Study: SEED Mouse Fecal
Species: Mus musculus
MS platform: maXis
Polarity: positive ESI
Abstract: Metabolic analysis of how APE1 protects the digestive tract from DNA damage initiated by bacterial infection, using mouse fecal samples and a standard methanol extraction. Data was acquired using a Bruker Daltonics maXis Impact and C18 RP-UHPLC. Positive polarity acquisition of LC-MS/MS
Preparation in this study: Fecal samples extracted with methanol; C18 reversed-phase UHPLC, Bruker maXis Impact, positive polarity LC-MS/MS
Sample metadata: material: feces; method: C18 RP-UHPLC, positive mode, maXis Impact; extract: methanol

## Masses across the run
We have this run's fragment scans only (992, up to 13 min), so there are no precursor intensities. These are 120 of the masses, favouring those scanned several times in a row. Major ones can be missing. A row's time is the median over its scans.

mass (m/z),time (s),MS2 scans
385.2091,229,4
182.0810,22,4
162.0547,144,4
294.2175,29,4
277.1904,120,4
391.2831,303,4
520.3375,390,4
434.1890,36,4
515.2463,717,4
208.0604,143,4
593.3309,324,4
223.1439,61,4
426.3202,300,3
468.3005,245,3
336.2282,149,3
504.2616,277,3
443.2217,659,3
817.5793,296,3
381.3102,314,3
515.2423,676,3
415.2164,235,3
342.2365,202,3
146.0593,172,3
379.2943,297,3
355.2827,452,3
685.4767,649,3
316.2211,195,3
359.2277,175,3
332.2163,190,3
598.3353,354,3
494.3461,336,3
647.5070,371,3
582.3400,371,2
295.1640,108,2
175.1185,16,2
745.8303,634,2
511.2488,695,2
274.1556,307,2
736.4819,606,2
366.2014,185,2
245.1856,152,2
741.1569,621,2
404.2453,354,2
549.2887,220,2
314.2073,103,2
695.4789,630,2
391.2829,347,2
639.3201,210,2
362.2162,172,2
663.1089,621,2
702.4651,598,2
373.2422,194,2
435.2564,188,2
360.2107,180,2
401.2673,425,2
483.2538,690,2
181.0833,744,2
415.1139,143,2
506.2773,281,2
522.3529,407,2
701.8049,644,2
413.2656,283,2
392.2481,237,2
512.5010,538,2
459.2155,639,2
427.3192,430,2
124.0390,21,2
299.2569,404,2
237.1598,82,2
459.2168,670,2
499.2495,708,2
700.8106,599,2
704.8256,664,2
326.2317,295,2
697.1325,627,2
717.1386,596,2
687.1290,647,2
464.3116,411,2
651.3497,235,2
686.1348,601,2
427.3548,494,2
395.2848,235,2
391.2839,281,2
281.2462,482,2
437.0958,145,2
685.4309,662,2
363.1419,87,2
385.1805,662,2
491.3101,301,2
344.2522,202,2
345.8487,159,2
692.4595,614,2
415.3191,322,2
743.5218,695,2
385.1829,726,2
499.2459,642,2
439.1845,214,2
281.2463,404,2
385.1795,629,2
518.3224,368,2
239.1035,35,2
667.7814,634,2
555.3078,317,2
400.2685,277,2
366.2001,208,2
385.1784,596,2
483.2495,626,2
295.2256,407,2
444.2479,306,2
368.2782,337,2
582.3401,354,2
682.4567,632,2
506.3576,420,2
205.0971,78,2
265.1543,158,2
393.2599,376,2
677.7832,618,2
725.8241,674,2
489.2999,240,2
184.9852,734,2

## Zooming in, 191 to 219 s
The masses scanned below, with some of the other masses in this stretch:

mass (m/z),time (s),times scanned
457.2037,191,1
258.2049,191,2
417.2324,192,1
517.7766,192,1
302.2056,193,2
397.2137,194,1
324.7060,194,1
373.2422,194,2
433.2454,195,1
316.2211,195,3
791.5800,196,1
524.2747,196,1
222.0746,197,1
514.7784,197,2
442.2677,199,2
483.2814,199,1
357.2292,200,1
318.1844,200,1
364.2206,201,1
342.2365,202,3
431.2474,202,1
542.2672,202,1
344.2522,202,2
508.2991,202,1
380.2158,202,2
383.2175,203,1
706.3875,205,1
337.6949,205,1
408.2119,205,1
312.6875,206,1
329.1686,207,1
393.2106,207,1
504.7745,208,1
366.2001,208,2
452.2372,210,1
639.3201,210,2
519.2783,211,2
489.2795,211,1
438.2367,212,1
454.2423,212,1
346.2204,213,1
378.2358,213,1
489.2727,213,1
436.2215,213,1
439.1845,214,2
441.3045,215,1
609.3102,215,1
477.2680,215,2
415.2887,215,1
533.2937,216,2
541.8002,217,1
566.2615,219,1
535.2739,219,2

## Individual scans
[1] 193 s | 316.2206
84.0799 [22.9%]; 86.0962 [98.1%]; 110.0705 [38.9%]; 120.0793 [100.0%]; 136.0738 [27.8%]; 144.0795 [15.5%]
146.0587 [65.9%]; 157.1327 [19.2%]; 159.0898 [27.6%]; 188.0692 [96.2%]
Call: Ion C15H30N3O4+, likely [M+H]+ of C15H29N3O4; structure open. A better scan would help confirm this.
Candidates for C15H29N3O4 [M+H]+, with the chance of each:
  Leu-Ala-Leu, CC(C)CC(N)C(=O)NC(C)C(=O)NC(CC(C)C)C(=O)O: 0.10
  not listed: 0.90

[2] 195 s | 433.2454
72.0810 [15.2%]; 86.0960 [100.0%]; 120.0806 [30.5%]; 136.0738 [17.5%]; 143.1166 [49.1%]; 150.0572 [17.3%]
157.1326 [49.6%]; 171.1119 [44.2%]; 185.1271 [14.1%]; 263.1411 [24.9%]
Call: Fragment formulas: 157.1326 C8H17N2O+, 143.1166 C7H15N2O+, 86.0960 C5H12N+. Ion C19H37N4O5S+, likely [M+H]+ of C19H36N4O5S; structure open. Likely class: Polypeptides.

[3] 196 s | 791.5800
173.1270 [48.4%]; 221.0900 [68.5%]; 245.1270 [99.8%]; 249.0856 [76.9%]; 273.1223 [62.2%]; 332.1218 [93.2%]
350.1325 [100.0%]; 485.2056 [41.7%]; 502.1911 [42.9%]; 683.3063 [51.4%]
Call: No formula scored well. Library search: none.

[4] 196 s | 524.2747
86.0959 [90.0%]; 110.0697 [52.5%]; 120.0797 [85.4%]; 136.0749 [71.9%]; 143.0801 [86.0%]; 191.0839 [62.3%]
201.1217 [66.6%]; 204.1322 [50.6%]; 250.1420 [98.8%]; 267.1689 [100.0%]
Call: Fragments with one fitting formula: 143.0801 C6H11N2O2+, 136.0749 C8H10NO+, 120.0797 C8H10N+, 86.0959 C5H12N+. No formula scored well. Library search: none.

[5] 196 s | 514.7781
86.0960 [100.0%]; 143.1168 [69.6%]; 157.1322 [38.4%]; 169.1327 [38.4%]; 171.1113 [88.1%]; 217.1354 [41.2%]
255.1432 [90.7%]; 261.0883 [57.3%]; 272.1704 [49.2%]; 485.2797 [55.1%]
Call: Fragments with one fitting formula: 169.1327 C9H17N2O+, 86.0960 C5H12N+. No formula scored well. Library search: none.

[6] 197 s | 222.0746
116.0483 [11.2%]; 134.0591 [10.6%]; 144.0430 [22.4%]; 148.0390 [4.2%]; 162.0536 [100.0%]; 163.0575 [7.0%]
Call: Fragment formulas: 162.0536 C9H8NO2+, 144.0430 C9H6NO+, 116.0483 C8H6N+. Ion C11H12NO4+, likely [M+H]+ of C11H11NO4; structure open. Likely class: Indoles and derivatives.
Candidates for C11H11NO4 [M+H]+, with the chance of each:
  3,5-dihydroxy-3-(2-oxopropyl)-1H-indol-2-one, CC(=O)CC1(O)C(=O)Nc2ccc(O)cc21: 0.22
  Methyl 5-hydroxyoxindole-3-acetate, COC(=O)CC1C(=O)Nc2ccc(O)cc21: 0.16
  (7-hydroxy-2-oxo-3,4-dihydro-1H-quinolin-3-yl) acetate, CC(=O)OC1Cc2ccc(O)cc2NC1=O: 0.03
  not listed: 0.59

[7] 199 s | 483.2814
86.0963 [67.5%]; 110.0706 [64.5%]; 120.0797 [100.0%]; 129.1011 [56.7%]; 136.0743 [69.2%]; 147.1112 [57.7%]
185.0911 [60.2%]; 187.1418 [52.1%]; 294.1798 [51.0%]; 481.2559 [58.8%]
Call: Fragments with one fitting formula: 120.0797 C8H10N+, 110.0706 C5H8N3+, 86.0963 C5H12N+. No formula scored well. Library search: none.

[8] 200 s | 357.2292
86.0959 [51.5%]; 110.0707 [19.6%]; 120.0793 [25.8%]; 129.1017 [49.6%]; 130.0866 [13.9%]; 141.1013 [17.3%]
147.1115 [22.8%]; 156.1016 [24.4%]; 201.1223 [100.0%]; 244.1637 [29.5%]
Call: Fragments with one fitting formula: 156.1016 C8H14NO2+, 147.1115 C6H15N2O2+, 129.1017 C6H13N2O+, 110.0707 C5H8N3+, 86.0959 C5H12N+. No formula scored well. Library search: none.

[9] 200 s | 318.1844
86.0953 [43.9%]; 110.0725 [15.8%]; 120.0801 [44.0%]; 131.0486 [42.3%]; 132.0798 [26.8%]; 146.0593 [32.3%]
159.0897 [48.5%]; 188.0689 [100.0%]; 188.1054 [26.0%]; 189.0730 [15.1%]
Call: Fragments with one fitting formula: 132.0798 C9H10N+, 120.0801 C8H10N+, 86.0953 C5H12N+. No formula scored well. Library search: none.

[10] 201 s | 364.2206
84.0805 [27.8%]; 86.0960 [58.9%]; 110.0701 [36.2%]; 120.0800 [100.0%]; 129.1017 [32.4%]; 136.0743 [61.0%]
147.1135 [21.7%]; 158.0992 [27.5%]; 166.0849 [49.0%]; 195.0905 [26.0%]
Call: Peaks explained: 166.0849 C9H12NO2+, 136.0743 C8H10NO+, 129.1017 C6H13N2O+, 120.0800 C8H10N+, 110.0701 C5H8N3+, 86.0960 C5H12N+. Tentative composition C19H30N3O4+.

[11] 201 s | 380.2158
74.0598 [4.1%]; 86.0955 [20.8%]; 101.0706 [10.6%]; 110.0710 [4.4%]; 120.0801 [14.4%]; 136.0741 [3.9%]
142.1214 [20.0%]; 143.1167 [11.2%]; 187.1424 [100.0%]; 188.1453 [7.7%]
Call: Fragment formulas: 187.1424 C9H19N2O2+, 143.1167 C7H15N2O+, 142.1214 C8H16NO+, 120.0801 C8H10N+, 101.0706 C4H9N2O+, 86.0955 C5H12N+. Ion C19H30N3O5+, likely [M+H]+ of C19H29N3O5; structure open. Likely class: Polypeptides.
Candidates for C19H29N3O5 [M+H]+, with the chance of each:
  Thr-Ile-Phe, CCC(C)C(NC(=O)C(N)C(C)O)C(=O)NC(Cc1ccccc1)C(=O)O: 0.44
  Thr-Leu-Phe, CC(C)CC(NC(=O)C(N)C(C)O)C(=O)NC(Cc1ccccc1)C(=O)O: 0.07
  not listed: 0.49

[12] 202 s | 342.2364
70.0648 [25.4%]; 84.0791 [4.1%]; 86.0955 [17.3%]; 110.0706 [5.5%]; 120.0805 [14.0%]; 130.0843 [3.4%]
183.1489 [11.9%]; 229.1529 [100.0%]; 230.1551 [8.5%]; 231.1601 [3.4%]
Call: Marker ions: 70.0648 pyrrolinium (proline/pyrrolidine immonium). Level 3: C17H31N3O4 | [M+H]+ | diprotin A or isomer | CCC(C)C(N)C(=O)N1CCCC1C(=O)NC(C(=O)O)C(C)CC. Compound class: Organic acids and derivatives > Carboxylic acids and derivatives.

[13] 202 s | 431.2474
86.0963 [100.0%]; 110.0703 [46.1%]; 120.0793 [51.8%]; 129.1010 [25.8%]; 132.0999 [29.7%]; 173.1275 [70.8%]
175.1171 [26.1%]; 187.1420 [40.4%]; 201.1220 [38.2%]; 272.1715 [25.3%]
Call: Fragments: 201.1220 C9H17N2O3+, 175.1171 C6H15N4O2+, 173.1275 C8H17N2O2+, 120.0793 C8H10N+, 110.0703 C5H8N3+, 86.0963 C5H12N+. Ion C19H35N4O7+, likely [M+H]+ of C19H34N4O7; structure open.

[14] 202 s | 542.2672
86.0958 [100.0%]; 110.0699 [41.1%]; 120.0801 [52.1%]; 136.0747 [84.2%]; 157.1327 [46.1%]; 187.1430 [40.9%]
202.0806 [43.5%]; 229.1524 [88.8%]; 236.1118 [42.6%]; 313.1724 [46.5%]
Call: Ion C25H40N3O10+, likely [M+H]+ of C25H39N3O10; structure open. A better scan would help confirm this.
Candidates for C25H39N3O10 [M+H]+, with the chance of each:
  CCC(C)C(NC(=O)C(NCC(=O)C(O)C(O)C(O)CO)C(C)O)C(=O)NC(Cc1ccccc1)C(=O)O (in silico): 0.06
  CC(C)CC(NC(=O)C(NCC(=O)C(O)C(O)C(O)CO)C(C)O)C(=O)NC(Cc1ccccc1)C(=O)O (in silico): 0.05
  not listed: 0.89

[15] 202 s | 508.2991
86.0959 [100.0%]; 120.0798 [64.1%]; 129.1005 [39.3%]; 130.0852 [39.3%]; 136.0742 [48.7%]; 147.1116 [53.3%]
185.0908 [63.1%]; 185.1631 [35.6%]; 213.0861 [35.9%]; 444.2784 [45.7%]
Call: Fragments with one fitting formula: 147.1116 C6H15N2O2+, 120.0798 C8H10N+, 86.0959 C5H12N+. No formula scored well. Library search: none.

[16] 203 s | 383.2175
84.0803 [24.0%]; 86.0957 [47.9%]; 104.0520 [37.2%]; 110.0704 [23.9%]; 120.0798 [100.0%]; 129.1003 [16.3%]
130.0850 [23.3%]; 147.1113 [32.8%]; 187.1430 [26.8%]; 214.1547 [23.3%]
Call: Fragments with one fitting formula: 147.1113 C6H15N2O2+, 120.0798 C8H10N+, 110.0704 C5H8N3+, 86.0957 C5H12N+, 84.0803 C5H10N+. No formula scored well. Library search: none.

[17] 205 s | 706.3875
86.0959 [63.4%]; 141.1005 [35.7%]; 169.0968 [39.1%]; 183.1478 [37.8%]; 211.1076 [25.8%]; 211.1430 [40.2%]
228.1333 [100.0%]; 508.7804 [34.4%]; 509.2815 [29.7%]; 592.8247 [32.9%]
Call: Fragments with one fitting formula: 86.0959 C5H12N+. No formula scored well. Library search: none.

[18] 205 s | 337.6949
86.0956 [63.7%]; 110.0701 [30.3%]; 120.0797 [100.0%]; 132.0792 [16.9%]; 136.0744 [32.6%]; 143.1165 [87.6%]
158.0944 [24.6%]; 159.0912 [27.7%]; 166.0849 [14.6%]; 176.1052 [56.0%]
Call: Fragments with one fitting formula: 120.0797 C8H10N+, 110.0701 C5H8N3+, 86.0956 C5H12N+. No formula scored well. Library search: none.

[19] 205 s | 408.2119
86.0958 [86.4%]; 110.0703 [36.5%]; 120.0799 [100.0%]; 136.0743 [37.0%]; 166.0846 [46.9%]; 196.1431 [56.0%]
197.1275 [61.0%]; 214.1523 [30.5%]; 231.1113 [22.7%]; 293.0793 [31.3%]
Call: Ion C20H30N3O6+, likely [M+H]+ of C20H29N3O6; structure open. Likely class: Polypeptides. A better scan would help confirm this.
Candidates for C20H29N3O6 [M+H]+, with the chance of each:
  Glu-Leu-Phe, CC(C)CC(NC(=O)C(N)CCC(=O)O)C(=O)NC(Cc1ccccc1)C(=O)O: 0.29
  Glu-Ile-Phe, CCC(C)C(NC(=O)C(N)CCC(=O)O)C(=O)NC(Cc1ccccc1)C(=O)O: 0.23
  not listed: 0.48

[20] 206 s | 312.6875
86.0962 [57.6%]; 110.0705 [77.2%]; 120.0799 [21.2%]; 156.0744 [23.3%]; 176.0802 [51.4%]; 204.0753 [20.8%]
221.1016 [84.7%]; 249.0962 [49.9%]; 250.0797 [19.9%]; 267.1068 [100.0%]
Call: Fragments with one fitting formula: 110.0705 C5H8N3+, 86.0962 C5H12N+. No formula scored well. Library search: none.

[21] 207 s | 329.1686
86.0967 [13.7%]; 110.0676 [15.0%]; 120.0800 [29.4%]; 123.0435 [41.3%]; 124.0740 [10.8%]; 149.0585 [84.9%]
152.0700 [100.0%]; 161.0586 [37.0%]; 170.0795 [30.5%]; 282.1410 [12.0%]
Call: Fragments with one fitting formula: 152.0700 C8H10NO2+, 123.0435 C7H7O2+, 120.0800 C8H10N+, 86.0967 C5H12N+. Ranked ion formulas (unconfirmed): C15H25N2O6+ 0.17. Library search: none.

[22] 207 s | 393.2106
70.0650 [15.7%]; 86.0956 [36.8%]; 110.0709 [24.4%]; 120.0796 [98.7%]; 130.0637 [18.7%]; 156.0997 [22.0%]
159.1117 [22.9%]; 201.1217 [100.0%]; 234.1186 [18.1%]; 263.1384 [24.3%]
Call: Assigned product ions: 201.1217 C9H17N2O3+, 120.0796 C8H10N+, 86.0956 C5H12N+. Tentatively Leu-Asn-Phe, CC(C)CC(N)C(=O)NC(CC(N)=O)C(=O)NC(Cc1ccccc1)C(=O)O or a related isomer (C19H28N4O5, [M+H]+). Likely class: Polypeptides.

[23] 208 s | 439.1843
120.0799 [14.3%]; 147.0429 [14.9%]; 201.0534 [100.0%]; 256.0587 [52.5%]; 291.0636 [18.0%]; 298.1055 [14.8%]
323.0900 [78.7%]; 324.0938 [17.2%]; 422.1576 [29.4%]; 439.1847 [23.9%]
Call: Fragments: 323.0900 C19H15O5+, 201.0534 C12H9O3+. Tentative composition C24H27N2O6+.

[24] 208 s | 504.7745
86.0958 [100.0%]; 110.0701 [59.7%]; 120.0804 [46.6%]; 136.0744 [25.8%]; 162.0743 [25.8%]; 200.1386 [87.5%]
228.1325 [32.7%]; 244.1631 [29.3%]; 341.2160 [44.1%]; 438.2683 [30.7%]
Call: Fragments with one fitting formula: 120.0804 C8H10N+, 110.0701 C5H8N3+, 86.0958 C5H12N+. No formula scored well. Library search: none.

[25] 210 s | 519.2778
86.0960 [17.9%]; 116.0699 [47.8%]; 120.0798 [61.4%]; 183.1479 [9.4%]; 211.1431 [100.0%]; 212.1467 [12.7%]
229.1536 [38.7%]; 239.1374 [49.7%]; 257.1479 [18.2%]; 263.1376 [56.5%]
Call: Assigned product ions: 263.1376 C14H19N2O3+, 239.1374 C12H19N2O3+, 229.1536 C11H21N2O3+, 211.1431 C11H19N2O2+, 120.0798 C8H10N+, 116.0699 C5H10NO2+. Ion C26H39N4O7+, likely [M+H]+ of C26H38N4O7; structure open. Likely class: Carboxylic acids and derivatives.

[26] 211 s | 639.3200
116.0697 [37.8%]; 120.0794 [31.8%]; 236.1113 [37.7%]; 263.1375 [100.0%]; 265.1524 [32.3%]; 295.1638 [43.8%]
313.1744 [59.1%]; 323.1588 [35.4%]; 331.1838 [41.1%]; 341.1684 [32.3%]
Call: Assigned product ions: 331.1838 C15H27N2O6+, 313.1744 C15H25N2O5+, 295.1638 C15H23N2O4+, 263.1375 C14H19N2O3+. Tentative composition C30H47N4O11+.
Candidates for C30H46N4O11 [M+H]+, with the chance of each:
  CC(C)CC(NC(=O)C(NCC(=O)C(O)C(O)C(O)CO)C(C)O)C(=O)NC(Cc1ccccc1)C(=O)N1CCCC1C(=O)O (in silico): 0.14
  not listed: 0.86

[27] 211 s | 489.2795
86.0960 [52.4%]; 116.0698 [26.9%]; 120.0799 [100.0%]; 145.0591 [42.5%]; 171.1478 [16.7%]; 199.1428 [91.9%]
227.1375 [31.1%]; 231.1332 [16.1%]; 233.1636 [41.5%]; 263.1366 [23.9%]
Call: Fragments with one fitting formula: 120.0799 C8H10N+, 116.0698 C5H10NO2+, 86.0960 C5H12N+. No formula scored well. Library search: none.

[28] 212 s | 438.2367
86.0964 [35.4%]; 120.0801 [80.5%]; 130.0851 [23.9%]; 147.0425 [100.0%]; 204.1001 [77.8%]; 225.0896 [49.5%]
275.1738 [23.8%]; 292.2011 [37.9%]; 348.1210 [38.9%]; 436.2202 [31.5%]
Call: Assigned ions: 225.0896 C15H13O2+, 204.1001 C12H14NO2+, 147.0425 C9H7O2+, 120.0801 C8H10N+. [M+H]+ of C25H31N3O4; probably Dicoumaroyl Spermidine, O=C(C=Cc1ccc(O)cc1)NCCCCNCCCNC(=O)C=Cc1ccc(O)cc1 or a near isomer.
Candidates for C25H31N3O4 [M+H]+, with the chance of each:
  Dicoumaroyl Spermidine, O=C(C=Cc1ccc(O)cc1)NCCCCNCCCNC(=O)C=Cc1ccc(O)cc1: 0.47
  O=C1CC(c2ccc(O)cc2)NCCCN(C(=O)C=Cc2ccc(O)cc2)CCCCN1: 0.18
  not listed: 0.35

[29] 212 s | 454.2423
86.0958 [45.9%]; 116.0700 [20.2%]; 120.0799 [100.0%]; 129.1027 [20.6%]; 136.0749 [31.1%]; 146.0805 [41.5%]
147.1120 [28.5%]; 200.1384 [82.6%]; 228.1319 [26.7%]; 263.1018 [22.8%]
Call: Fragments with one fitting formula: 147.1120 C6H15N2O2+, 146.0805 C6H12NO3+, 136.0749 C8H10NO+, 120.0799 C8H10N+, 86.0958 C5H12N+. No formula scored well. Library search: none.

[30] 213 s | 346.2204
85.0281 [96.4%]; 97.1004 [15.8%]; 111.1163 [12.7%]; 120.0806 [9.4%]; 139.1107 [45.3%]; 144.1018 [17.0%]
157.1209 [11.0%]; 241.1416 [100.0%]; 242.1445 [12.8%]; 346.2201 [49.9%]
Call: Lipid: CAR 10:1;O2 (C17H31NO6, [M+H]+).

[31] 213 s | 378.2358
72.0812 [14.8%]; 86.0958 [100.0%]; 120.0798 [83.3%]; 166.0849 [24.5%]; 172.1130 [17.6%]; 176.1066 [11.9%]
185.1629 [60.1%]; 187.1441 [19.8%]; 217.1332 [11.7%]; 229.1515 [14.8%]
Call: Assigned product ions: 185.1629 C10H21N2O+, 166.0849 C9H12NO2+, 120.0798 C8H10N+, 86.0958 C5H12N+. Tentatively Val-Leu-Phe, CC(C)CC(NC(=O)C(N)C(C)C)C(=O)NC(Cc1ccccc1)C(=O)O or a related isomer (C20H31N3O4, [M+H]+). Likely class: Polypeptides.

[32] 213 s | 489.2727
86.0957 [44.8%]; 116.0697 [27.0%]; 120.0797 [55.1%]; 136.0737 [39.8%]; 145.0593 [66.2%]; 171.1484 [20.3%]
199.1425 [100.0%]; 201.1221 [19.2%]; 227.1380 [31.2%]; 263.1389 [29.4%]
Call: Fragments with one fitting formula: 171.1484 C9H19N2O+, 145.0593 C5H9N2O3+, 120.0797 C8H10N+, 116.0697 C5H10NO2+, 86.0957 C5H12N+. No formula scored well. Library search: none.

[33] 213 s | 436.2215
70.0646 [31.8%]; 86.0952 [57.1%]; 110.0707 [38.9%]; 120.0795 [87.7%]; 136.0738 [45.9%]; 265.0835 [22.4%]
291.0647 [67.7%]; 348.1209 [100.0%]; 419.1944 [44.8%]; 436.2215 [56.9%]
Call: Mass differences fit NH3 to 419.1944. Ion C25H30N3O4+, likely [M+H]+ of C25H29N3O4; structure open. A better scan would help confirm this.
Candidates for C25H29N3O4 [M+H]+, with the chance of each:
  Cadabicine, O=C1C=Cc2ccc(O)c(c2)Oc2ccc(cc2)C=CC(=O)NCCCNCCCCN1: 0.17
  O=C1C=Cc2ccc(cc2)Oc2cc(ccc2O)C=CC(=O)NCCCNCCCCN1 (in silico): 0.05
  not listed: 0.78

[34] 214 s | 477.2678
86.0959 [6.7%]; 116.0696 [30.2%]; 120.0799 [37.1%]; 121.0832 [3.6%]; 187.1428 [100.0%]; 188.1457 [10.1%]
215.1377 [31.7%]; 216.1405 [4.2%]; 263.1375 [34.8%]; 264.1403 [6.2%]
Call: Assigned ions: 263.1375 C14H19N2O3+, 187.1428 C9H19N2O2+, 120.0799 C8H10N+. Ion C24H37N4O6+, likely [M+H]+ of C24H36N4O6; structure open. Likely class: Polypeptides.
Candidates for C24H36N4O6 [M+H]+, with the chance of each:
  CCC(C)C(NC(=O)C(N)C(C)O)C(=O)NC(Cc1ccccc1)C(=O)N1CCCC1C(=O)O (in silico): 0.13
  CC(C)CC(NC(=O)C(N)C(C)O)C(=O)NC(Cc1ccccc1)C(=O)N1CCCC1C(=O)O (in silico): 0.08
  not listed: 0.79

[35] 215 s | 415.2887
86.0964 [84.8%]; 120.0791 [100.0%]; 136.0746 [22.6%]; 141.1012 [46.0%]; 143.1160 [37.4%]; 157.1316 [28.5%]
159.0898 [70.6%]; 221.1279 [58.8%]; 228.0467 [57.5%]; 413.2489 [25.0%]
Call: Fragments with one fitting formula: 86.0964 C5H12N+. No formula scored well. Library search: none.

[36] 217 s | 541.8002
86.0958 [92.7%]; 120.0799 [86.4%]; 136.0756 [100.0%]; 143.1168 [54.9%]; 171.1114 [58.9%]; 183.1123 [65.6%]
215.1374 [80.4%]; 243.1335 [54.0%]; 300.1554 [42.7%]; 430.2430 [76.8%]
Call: Fragments with one fitting formula: 136.0756 C8H10NO+, 120.0799 C8H10N+, 86.0958 C5H12N+. No formula scored well. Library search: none.

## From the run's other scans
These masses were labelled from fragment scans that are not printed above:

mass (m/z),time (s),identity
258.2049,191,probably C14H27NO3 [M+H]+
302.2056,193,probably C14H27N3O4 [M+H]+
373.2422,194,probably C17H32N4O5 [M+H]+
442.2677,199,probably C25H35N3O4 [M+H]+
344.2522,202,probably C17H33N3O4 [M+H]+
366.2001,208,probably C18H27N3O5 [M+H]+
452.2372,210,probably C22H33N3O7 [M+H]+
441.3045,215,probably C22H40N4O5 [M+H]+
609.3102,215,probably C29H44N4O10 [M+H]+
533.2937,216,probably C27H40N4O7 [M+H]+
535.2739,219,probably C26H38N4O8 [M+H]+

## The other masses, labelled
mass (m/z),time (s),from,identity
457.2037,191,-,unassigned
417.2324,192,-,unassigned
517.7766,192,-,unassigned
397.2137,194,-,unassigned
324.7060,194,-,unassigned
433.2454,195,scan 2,probably C19H36N4O5S [M+H]+
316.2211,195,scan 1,probably C15H29N3O4 [M+H]+
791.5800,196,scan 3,unassigned
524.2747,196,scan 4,unassigned
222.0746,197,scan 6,probably C11H11NO4 [M+H]+
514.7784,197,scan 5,unassigned
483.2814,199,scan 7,unassigned
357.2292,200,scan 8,unassigned
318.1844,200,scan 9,unassigned
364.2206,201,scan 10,tentatively C19H30N3O4+
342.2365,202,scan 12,"tentatively diprotin A or an isomer, C17H31N3O4 [M+H]+"
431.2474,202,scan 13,probably C19H34N4O7 [M+H]+
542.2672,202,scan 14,probably C25H39N3O10 [M+H]+
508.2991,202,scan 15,unassigned
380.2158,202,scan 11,probably C19H29N3O5 [M+H]+
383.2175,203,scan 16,unassigned
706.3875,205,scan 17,unassigned
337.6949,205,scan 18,unassigned
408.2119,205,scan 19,probably C20H29N3O6 [M+H]+
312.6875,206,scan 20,unassigned
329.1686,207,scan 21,unassigned
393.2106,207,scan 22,"tentatively Leu-Asn-Phe or an isomer, C19H28N4O5 [M+H]+"
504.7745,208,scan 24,unassigned
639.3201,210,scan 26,tentatively C30H47N4O11+
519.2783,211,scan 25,probably C26H38N4O7 [M+H]+
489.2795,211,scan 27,unassigned
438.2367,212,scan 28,"likely Dicoumaroyl Spermidine or an isomer, C25H31N3O4 [M+H]+"
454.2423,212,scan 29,unassigned
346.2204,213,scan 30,"CAR 10:1;O2, C17H31NO6 [M+H]+"
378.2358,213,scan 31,"tentatively Val-Leu-Phe or an isomer, C20H31N3O4 [M+H]+"
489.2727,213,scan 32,unassigned
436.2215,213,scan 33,probably C25H29N3O4 [M+H]+
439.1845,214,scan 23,tentatively C24H27N2O6+
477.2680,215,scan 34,probably C24H36N4O6 [M+H]+
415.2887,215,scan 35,unassigned
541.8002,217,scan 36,unassigned
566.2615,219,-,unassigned